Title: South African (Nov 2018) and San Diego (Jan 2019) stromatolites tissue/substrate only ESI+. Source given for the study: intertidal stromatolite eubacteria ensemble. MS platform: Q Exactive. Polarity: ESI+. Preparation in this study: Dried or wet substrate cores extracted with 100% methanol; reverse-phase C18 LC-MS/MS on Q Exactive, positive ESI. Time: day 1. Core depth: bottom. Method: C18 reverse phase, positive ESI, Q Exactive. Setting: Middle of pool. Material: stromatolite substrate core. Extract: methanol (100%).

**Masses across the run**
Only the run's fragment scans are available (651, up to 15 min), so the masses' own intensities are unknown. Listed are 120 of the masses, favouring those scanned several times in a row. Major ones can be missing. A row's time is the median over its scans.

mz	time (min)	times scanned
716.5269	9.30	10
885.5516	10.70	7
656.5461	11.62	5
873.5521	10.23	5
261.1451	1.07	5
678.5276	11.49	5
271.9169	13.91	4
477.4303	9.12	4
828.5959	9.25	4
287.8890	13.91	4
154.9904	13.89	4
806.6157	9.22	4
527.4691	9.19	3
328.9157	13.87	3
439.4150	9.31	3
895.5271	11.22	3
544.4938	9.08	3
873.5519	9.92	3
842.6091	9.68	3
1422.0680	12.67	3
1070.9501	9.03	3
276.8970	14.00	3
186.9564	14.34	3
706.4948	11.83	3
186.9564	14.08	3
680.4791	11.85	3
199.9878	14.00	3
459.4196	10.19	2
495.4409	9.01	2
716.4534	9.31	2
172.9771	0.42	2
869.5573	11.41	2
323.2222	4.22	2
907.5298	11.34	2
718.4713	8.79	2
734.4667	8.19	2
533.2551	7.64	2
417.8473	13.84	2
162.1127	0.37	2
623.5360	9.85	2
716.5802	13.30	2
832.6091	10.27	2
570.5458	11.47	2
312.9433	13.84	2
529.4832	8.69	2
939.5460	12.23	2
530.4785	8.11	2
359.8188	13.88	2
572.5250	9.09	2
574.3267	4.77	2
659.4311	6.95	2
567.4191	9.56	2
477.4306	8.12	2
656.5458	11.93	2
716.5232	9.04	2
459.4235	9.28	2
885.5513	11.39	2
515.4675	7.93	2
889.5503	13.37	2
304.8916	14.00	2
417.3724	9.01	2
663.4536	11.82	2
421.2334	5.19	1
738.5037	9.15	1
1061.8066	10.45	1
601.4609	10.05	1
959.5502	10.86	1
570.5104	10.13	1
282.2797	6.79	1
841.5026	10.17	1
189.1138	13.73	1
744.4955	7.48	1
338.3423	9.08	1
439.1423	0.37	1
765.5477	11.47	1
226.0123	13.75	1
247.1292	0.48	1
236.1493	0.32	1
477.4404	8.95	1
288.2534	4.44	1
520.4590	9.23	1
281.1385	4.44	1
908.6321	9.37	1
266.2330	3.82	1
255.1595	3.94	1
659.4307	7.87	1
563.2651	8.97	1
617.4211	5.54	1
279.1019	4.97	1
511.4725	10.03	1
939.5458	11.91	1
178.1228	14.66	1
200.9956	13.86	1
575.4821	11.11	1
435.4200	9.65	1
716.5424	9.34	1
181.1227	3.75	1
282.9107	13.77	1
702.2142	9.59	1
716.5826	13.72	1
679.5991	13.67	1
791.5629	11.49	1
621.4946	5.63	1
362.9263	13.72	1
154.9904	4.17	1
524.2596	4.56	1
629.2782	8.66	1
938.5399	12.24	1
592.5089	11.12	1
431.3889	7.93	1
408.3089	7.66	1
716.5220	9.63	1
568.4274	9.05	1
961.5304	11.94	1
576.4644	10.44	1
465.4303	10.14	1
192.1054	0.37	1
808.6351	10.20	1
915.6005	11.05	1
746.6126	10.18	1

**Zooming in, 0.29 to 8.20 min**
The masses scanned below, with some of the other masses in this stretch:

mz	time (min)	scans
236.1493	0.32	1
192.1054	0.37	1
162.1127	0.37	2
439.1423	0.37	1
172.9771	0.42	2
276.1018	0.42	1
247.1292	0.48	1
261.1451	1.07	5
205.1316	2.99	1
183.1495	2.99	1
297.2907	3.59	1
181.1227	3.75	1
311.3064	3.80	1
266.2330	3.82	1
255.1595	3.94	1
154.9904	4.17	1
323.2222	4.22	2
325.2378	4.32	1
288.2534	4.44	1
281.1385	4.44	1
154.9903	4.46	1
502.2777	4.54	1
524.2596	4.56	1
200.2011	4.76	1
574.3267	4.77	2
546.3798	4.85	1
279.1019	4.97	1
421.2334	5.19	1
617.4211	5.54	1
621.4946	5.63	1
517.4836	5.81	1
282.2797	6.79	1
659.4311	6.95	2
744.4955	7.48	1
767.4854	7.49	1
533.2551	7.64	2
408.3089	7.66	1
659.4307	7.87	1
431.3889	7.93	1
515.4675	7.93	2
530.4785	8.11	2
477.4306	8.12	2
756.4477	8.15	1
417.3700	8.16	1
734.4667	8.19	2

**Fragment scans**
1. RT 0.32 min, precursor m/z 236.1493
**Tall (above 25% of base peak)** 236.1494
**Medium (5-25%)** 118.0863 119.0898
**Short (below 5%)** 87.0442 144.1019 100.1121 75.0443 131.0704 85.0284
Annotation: Ion formula probably C10H22NO5+. Estimated probability 0.51.
Annotated peaks: m/z 75.0443 C3H7O2+; m/z 85.0284 C4H5O2+; m/z 87.0442 C4H7O2+; m/z 100.1121 C6H14N+; m/z 118.0863 C5H12NO2+; m/z 131.0704 C6H11O3+; m/z 144.1019 C7H14NO2+ (loss of C3H8O3); m/z 236.1494 C10H22NO5+ (precursor)

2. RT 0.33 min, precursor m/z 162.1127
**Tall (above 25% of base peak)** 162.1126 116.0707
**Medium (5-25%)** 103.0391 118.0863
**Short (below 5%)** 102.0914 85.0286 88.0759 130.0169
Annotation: Ion formula C7H16NO3+; adduct and structure open. Estimated probability 1.00.
Annotated peaks: m/z 85.0286 C4H5O2+; m/z 88.0759 C4H10NO+ (loss of C3H6O2); m/z 102.0914 C5H12NO+ (loss of C2H4O2); m/z 103.0391 C4H7O3+ (loss of C3H9N); m/z 116.0707 C5H10NO2+ (loss of C2H6O); m/z 118.0863 C5H12NO2+ (loss of C2H4O); m/z 162.1126 C7H16NO3+ (precursor)

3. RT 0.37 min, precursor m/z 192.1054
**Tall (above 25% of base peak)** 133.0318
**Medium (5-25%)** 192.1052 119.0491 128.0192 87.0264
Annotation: Ion formula C8H18NO2S+; adduct and structure open. Estimated probability 1.00.
Annotated peaks: m/z 87.0264 C4H7S+; m/z 133.0318 C5H9O2S+ (loss of C3H9N); m/z 192.1052 C8H18NO2S+ (precursor)

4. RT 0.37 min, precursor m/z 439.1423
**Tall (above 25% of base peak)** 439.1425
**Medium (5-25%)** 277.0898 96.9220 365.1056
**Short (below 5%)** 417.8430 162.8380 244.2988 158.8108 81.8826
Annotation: Ion C15H28NaO13+, likely [M+Na]+ of C15H28O13; structure open. Estimated probability 0.93.
Annotated peaks: m/z 277.0898 C9H18NaO8+; m/z 365.1056 C12H22NaO11+ (loss of C3H6O2); m/z 439.1425 C15H28NaO13+ (precursor)

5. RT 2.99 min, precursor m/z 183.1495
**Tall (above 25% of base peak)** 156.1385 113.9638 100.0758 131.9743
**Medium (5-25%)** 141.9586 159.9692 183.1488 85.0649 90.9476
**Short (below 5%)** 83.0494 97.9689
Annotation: Ion C10H19N2O+, likely [M+H]+ of C10H18N2O; structure open. Estimated probability 0.93.
Annotated peaks: m/z 83.0494 C5H7O+; m/z 85.0649 C5H9O+ (loss of C5H10N2); m/z 100.0758 C5H10NO+ (loss of C5H9N); m/z 156.1385 C9H18NO+ (loss of HCN); m/z 183.1488 C10H19N2O+ (precursor)

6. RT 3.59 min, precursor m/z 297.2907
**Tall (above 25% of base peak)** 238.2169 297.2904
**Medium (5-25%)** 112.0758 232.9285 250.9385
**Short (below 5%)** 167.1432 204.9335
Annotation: Ion formula C18H37N2O+; adduct and structure open. Estimated probability 0.99.
Annotated peaks: m/z 112.0758 C6H10NO+; m/z 238.2169 C15H28NO+ (loss of C3H9N); m/z 297.2904 C18H37N2O+ (precursor)

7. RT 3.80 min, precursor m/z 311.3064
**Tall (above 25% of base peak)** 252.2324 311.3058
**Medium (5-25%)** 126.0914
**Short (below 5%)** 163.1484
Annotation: Ion formula C19H39N2O+; adduct and structure open. Estimated probability 1.00.
Annotated peaks: m/z 126.0914 C7H12NO+; m/z 163.1484 C12H19+; m/z 252.2324 C16H30NO+ (loss of C3H9N); m/z 311.3058 C19H39N2O+ (precursor)

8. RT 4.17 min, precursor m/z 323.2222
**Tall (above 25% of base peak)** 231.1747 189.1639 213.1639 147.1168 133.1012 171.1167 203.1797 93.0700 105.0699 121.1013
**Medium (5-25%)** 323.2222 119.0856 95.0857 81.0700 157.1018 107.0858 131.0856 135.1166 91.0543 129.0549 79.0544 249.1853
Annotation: Ion formula C19H31O4+; adduct and structure open. Estimated probability 1.00.
Annotated peaks: m/z 79.0544 C6H7+; m/z 81.0700 C6H9+; m/z 91.0543 C7H7+; m/z 93.0700 C7H9+; m/z 95.0857 C7H11+; m/z 105.0699 C8H9+; m/z 107.0858 C8H11+; m/z 119.0856 C9H11+; m/z 121.1013 C9H13+; m/z 129.0549 C6H9O3+; m/z 131.0856 C10H11+; m/z 133.1012 C10H13+; m/z 135.1166 C10H15+; m/z 147.1168 C11H15+; m/z 157.1018 C12H13+; m/z 171.1167 C13H15+; m/z 189.1639 C14H21+; m/z 203.1797 C15H23+; m/z 213.1639 C16H21+; m/z 231.1747 C16H23O+ (loss of C3H8O3); m/z 249.1853 C16H25O2+ (loss of C3H6O2); m/z 323.2222 C19H31O4+ (precursor)

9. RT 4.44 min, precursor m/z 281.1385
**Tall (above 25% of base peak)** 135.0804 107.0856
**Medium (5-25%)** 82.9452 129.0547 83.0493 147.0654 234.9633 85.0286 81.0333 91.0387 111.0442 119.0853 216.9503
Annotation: Ion formula C15H21O5+; adduct and structure open. Estimated probability 0.99.
Candidates for C15H22O6 [M+H-H2O]+, with the chance of each: Cc1ccc(C2OC(CO)C(O)C(C(O)CO)O2)cc1C, p=10%; Cc1ccc(C2OCC(O)C(C(O)C(O)CO)O2)cc1C, p=5%; not listed, p=85%
Annotated peaks: m/z 81.0333 C5H5O+; m/z 83.0493 C5H7O+; m/z 85.0286 C4H5O2+; m/z 91.0387 C3H7O3+; m/z 107.0856 C8H11+; m/z 111.0442 C6H7O2+; m/z 119.0853 C9H11+; m/z 129.0547 C6H9O3+; m/z 135.0804 C9H11O+; m/z 147.0654 C6H11O4+

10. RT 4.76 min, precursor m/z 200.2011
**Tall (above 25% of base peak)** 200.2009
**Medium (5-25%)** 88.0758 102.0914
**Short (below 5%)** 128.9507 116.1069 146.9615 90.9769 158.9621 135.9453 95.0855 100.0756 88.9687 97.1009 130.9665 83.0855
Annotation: Ion C12H26NO+, likely [M+H]+ of C12H25NO; structure open. Estimated probability 0.97.
Annotated peaks: m/z 83.0855 C6H11+; m/z 88.0758 C4H10NO+; m/z 95.0855 C7H11+; m/z 97.1009 C7H13+; m/z 100.0756 C5H10NO+; m/z 102.0914 C5H12NO+ (loss of C7H14); m/z 116.1069 C6H14NO+ (loss of C6H12); m/z 200.2009 C12H26NO+ (precursor)

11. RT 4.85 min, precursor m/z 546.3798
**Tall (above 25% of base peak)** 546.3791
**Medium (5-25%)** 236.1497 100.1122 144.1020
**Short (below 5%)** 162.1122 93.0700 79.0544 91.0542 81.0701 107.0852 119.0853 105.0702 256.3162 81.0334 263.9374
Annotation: Fragments are those of a lyso-DGTS or lyso-DGTA betaine lipid. Mass fits LDGTS 22:6, C32H51NO6, as [M+H]+.
Annotated peaks: m/z 79.0544 C6H7+; m/z 81.0334 C5H5O+; m/z 81.0701 C6H9+; m/z 91.0542 C7H7+; m/z 93.0700 C7H9+; m/z 100.1122 C6H14N+; m/z 105.0702 C8H9+; m/z 107.0852 C8H11+; m/z 119.0853 C9H11+; m/z 144.1020 C7H14NO2+; m/z 162.1122 C7H16NO3+; m/z 236.1497 C10H22NO5+; m/z 546.3791 C32H52NO6+ (precursor)

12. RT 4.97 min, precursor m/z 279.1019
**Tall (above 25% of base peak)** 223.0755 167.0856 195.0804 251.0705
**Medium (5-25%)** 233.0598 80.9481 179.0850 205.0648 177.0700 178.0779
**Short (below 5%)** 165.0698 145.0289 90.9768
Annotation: Ion formula C18H15O3+; adduct and structure open. Estimated probability 1.00.
Annotated peaks: m/z 165.0698 C13H9+; m/z 167.0856 C13H11+; m/z 177.0700 C14H9+; m/z 179.0850 C14H11+; m/z 195.0804 C14H11O+ (loss of C4H4O2); m/z 205.0648 C15H9O+ (loss of C3H6O2); m/z 223.0755 C15H11O2+ (loss of C3H4O); m/z 233.0598 C16H9O2+ (loss of C2H6O); m/z 251.0705 C16H11O3+ (loss of C2H4)

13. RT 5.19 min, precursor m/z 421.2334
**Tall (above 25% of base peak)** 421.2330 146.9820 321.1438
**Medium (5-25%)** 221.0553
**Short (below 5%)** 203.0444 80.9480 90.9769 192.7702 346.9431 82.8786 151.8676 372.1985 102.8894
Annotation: Ion C18H39NaO7P+, likely [M+Na]+ of C18H39O7P; structure open. Estimated probability 0.99.
Candidates for C18H39O7P [M+Na]+, with the chance of each: Tri(butoxyethyl)phosphate, CCCCOCCOP(=O)(OCCOCCCC)OCCOCCCC, p=17%; not listed, p=83%
Annotated peaks: m/z 146.9820 C2H5NaO4P+; m/z 203.0444 C6H13NaO4P+; m/z 221.0553 C6H15NaO5P+; m/z 321.1438 C12H27NaO6P+; m/z 421.2330 C18H39NaO7P+ (precursor)

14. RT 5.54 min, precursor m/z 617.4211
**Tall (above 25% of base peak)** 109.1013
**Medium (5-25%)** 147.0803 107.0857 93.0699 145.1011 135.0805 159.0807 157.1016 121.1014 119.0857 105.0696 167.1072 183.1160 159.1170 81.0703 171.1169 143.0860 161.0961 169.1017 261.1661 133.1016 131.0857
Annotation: Ion C40H57O5+, likely [M+H]+ of C40H56O5; structure open. Estimated probability 0.94.
Candidates for C40H56O5 [M+H]+, with the chance of each: Fucoxanthinol, CC(C=C=C1C(C)(C)CC(O)CC1(C)O)=CC=CC(C)=CC=CC=C(C)C=CC=C(C)C(=O)CC12OC1(C)CC(O)CC2(C)C, p=44%; Allenicmytiloxanthin, CC(C=C=C1C(C)(C)CC(O)CC1(C)O)=CC=CC(C)=CC=CC=C(C)C=CC=C(C)C(O)=CC(=O)C1(C)CC(O)CC1(C)C, p=5%; CC(C=CC=C(C)C=CC12OC1(C)CC(O)CC2(C)C)=CC=CC=C(C)C=CC=C(C=C=C1C(C)(C)CC(O)CC1(C)O)CO, p=5%; not listed, p=46%
Annotated peaks: m/z 81.0703 C6H9+; m/z 93.0699 C7H9+; m/z 105.0696 C8H9+; m/z 107.0857 C8H11+; m/z 109.1013 C8H13+; m/z 119.0857 C9H11+; m/z 121.1014 C9H13+; m/z 131.0857 C10H11+; m/z 133.1016 C10H13+; m/z 135.0805 C9H11O+; m/z 143.0860 C11H11+; m/z 145.1011 C11H13+; m/z 147.0803 C10H11O+; m/z 157.1016 C12H13+; m/z 159.0807 C11H11O+; m/z 159.1170 C12H15+; m/z 161.0961 C11H13O+; m/z 167.1072 C10H15O2+; m/z 169.1017 C13H13+; m/z 171.1169 C13H15+; m/z 183.1160 C14H15+

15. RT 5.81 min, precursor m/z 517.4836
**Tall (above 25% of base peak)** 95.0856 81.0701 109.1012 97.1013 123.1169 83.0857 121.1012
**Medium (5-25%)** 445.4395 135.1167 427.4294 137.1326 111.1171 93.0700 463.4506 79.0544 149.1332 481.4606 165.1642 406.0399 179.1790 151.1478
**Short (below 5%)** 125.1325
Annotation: Ion C31H65O5+, likely [M+H]+ of C31H64O5; structure open. Estimated probability 0.97.
Annotated peaks: m/z 79.0544 C6H7+; m/z 81.0701 C6H9+; m/z 83.0857 C6H11+; m/z 93.0700 C7H9+; m/z 95.0856 C7H11+; m/z 97.1013 C7H13+; m/z 109.1012 C8H13+; m/z 111.1171 C8H15+; m/z 121.1012 C9H13+; m/z 123.1169 C9H15+; m/z 125.1325 C9H17+; m/z 135.1167 C10H15+; m/z 137.1326 C10H17+; m/z 149.1332 C11H17+; m/z 151.1478 C11H19+; m/z 165.1642 C12H21+; m/z 179.1790 C13H23+; m/z 427.4294 C31H55+; m/z 445.4395 C31H57O+; m/z 463.4506 C31H59O2+ (loss of 3 H2O); m/z 481.4606 C31H61O3+ (loss of 2 H2O)

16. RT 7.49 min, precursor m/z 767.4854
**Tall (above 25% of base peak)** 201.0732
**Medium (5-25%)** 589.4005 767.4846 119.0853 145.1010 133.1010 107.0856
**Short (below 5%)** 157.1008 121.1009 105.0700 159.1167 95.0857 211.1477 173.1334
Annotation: Ion C47H68NaO7+, likely [M+Na]+ of C47H68O7; structure open. Estimated probability 0.92.
Annotated peaks: m/z 107.0856 C8H11+; m/z 119.0853 C9H11+; m/z 121.1009 C9H13+; m/z 133.1010 C10H13+; m/z 145.1010 C11H13+; m/z 157.1008 C12H13+; m/z 201.0732 C7H14NaO5+; m/z 589.4005 C40H54NaO2+; m/z 767.4846 C47H68NaO7+ (precursor)

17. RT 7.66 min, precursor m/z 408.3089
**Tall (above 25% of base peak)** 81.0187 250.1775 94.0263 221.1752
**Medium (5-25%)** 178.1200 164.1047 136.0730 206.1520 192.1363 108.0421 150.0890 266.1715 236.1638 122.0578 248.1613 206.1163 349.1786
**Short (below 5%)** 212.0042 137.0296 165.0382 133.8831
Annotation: Ion formula probably C24H42NO4+. This scan alone may not settle the call. Estimated probability 0.72.
Annotated peaks: m/z 221.1752 C11H25O4+; m/z 236.1638 C14H22NO2+

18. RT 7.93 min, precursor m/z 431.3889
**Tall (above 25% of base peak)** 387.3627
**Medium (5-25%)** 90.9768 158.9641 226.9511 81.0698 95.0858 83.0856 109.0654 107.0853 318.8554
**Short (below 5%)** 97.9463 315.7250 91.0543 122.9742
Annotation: Ion formula probably C29H51O2+. Estimated probability 0.54.
Annotated peaks: m/z 81.0698 C6H9+; m/z 83.0856 C6H11+; m/z 91.0543 C7H7+; m/z 95.0858 C7H11+; m/z 107.0853 C8H11+; m/z 109.0654 C7H9O+; m/z 387.3627 C27H47O+ (loss of C2H4O)

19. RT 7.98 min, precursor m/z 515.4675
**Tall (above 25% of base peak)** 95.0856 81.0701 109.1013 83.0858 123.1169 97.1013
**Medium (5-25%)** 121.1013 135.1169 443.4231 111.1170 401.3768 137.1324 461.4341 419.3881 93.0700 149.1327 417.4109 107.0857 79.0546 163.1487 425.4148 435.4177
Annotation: Ion C31H63O5+, likely [M+H]+ of C31H62O5; structure open. Estimated probability 0.96.
Candidates for C31H62O5 [M+H]+, with the chance of each: 2-[2,2,3,3-tetrakis(2-hydroxyethyl)cyclohenicosyl]ethanol, OCCC1CCCCCCCCCCCCCCCCCCC(CCO)(CCO)C1(CCO)CCO, p=7%; [2,2,3,3-tetrakis(hydroxymethyl)cyclohexacosyl]methanol, OCC1CCCCCCCCCCCCCCCCCCCCCCCC(CO)(CO)C1(CO)CO, p=6%; not listed, p=87%
Annotated peaks: m/z 79.0546 C6H7+; m/z 81.0701 C6H9+; m/z 83.0858 C6H11+; m/z 93.0700 C7H9+; m/z 95.0856 C7H11+; m/z 97.1013 C7H13+; m/z 107.0857 C8H11+; m/z 109.1013 C8H13+; m/z 111.1170 C8H15+; m/z 121.1013 C9H13+; m/z 123.1169 C9H15+; m/z 135.1169 C10H15+; m/z 137.1324 C10H17+; m/z 149.1327 C11H17+; m/z 163.1487 C12H19+; m/z 401.3768 C28H49O+; m/z 417.4109 C29H53O+; m/z 419.3881 C28H51O2+; m/z 425.4148 C31H53+; m/z 435.4177 C29H55O2+; m/z 443.4231 C31H55O+; m/z 461.4341 C31H57O2+ (loss of 3 H2O)

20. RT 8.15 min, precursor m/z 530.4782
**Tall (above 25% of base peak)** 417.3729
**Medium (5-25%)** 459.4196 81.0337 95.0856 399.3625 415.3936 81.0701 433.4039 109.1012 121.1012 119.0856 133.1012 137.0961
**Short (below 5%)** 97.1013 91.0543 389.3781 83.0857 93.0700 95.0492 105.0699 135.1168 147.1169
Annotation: Ion C31H64NO5+, likely [M+NH4]+ of C31H60O5; structure open. Estimated probability 0.96.
Annotated peaks: m/z 81.0337 C5H5O+; m/z 81.0701 C6H9+; m/z 91.0543 C7H7+; m/z 95.0856 C7H11+; m/z 97.1013 C7H13+; m/z 109.1012 C8H13+; m/z 119.0856 C9H11+; m/z 121.1012 C9H13+; m/z 133.1012 C10H13+; m/z 137.0961 C9H13O+; m/z 399.3625 C28H47O+; m/z 415.3936 C29H51O+; m/z 417.3729 C28H49O2+; m/z 433.4039 C29H53O2+; m/z 459.4196 C31H55O2+

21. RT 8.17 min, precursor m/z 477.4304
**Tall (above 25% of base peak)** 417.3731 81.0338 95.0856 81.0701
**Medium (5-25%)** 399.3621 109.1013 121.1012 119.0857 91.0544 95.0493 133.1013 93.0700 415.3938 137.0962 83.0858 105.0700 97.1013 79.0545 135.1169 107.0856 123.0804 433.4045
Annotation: Elutes with scan 20, and the two masses fit one molecule, C31H60O5, as [M+NH4]+ there and [M+H-2H2O]+ here. So this ion is probably C31H57O3+.
Annotated peaks: m/z 79.0545 C6H7+; m/z 81.0338 C5H5O+; m/z 81.0701 C6H9+; m/z 83.0858 C6H11+; m/z 91.0544 C7H7+; m/z 93.0700 C7H9+; m/z 95.0493 C6H7O+; m/z 95.0856 C7H11+; m/z 97.1013 C7H13+; m/z 105.0700 C8H9+; m/z 107.0856 C8H11+; m/z 109.1013 C8H13+; m/z 119.0857 C9H11+; m/z 121.1012 C9H13+; m/z 123.0804 C8H11O+; m/z 133.1013 C10H13+; m/z 135.1169 C10H15+; m/z 137.0962 C9H13O+; m/z 399.3621 C28H47O+; m/z 415.3938 C29H51O+ (loss of C2H6O2); m/z 417.3731 C28H49O2+ (loss of C3H8O); m/z 433.4045 C29H53O2+ (loss of C2H4O)

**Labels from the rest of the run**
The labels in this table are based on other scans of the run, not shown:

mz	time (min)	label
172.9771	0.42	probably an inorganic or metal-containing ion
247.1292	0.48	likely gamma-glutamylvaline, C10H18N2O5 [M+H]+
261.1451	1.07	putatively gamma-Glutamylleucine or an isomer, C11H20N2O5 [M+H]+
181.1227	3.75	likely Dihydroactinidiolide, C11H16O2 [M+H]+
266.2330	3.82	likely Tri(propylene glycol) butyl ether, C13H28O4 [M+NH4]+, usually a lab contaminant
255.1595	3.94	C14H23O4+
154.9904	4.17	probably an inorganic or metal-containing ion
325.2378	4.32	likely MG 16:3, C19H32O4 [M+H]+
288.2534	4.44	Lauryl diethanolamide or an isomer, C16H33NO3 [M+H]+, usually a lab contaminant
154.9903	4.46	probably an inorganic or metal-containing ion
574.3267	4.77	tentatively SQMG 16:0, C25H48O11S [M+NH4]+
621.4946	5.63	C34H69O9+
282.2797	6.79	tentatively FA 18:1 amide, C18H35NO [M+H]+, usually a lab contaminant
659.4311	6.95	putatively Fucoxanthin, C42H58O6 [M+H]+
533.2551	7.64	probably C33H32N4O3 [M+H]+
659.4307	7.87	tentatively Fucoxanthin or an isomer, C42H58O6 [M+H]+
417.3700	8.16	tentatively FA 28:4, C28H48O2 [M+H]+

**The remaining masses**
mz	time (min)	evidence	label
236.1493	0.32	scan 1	tentatively C10H22NO5+
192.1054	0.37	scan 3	C8H18NO2S+
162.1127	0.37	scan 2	C7H16NO3+
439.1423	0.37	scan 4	probably C15H28O13 [M+Na]+
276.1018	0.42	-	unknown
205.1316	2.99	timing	probably [M+Na]+ of the molecule that gives 183.1495 (C10H18N2O)
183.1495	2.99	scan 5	probably C10H18N2O [M+H]+
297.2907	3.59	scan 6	C18H37N2O+
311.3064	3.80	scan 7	C19H39N2O+
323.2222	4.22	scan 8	C19H31O4+
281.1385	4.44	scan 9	C15H21O5+
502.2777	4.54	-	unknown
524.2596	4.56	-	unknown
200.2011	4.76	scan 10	probably C12H25NO [M+H]+
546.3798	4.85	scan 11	LDGTS 22:6, C32H51NO6 [M+H]+
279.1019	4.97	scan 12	C18H15O3+
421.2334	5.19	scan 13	probably C18H39O7P [M+Na]+
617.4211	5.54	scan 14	probably C40H56O5 [M+H]+
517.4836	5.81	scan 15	probably C31H64O5 [M+H]+
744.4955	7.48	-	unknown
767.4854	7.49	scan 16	probably C47H68O7 [M+Na]+
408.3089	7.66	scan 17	tentatively C24H42NO4+
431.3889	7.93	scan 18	tentatively C29H51O2+
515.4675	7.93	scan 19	probably C31H62O5 [M+H]+
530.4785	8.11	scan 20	probably C31H60O5 [M+NH4]+
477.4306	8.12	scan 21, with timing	probably [M+H-2H2O]+ of the molecule that gives 530.4785 (C31H60O5)
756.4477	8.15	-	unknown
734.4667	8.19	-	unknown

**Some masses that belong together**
- At 2.99 min, 2 masses probably come from one molecule, C10H18N2O: 183.1495 [M+H]+ and 205.1316 [M+Na]+.
- At 8.11 min, 2 masses probably come from one molecule, C31H60O5: 530.4785 [M+NH4]+ and 477.4306 [M+H-2H2O]+.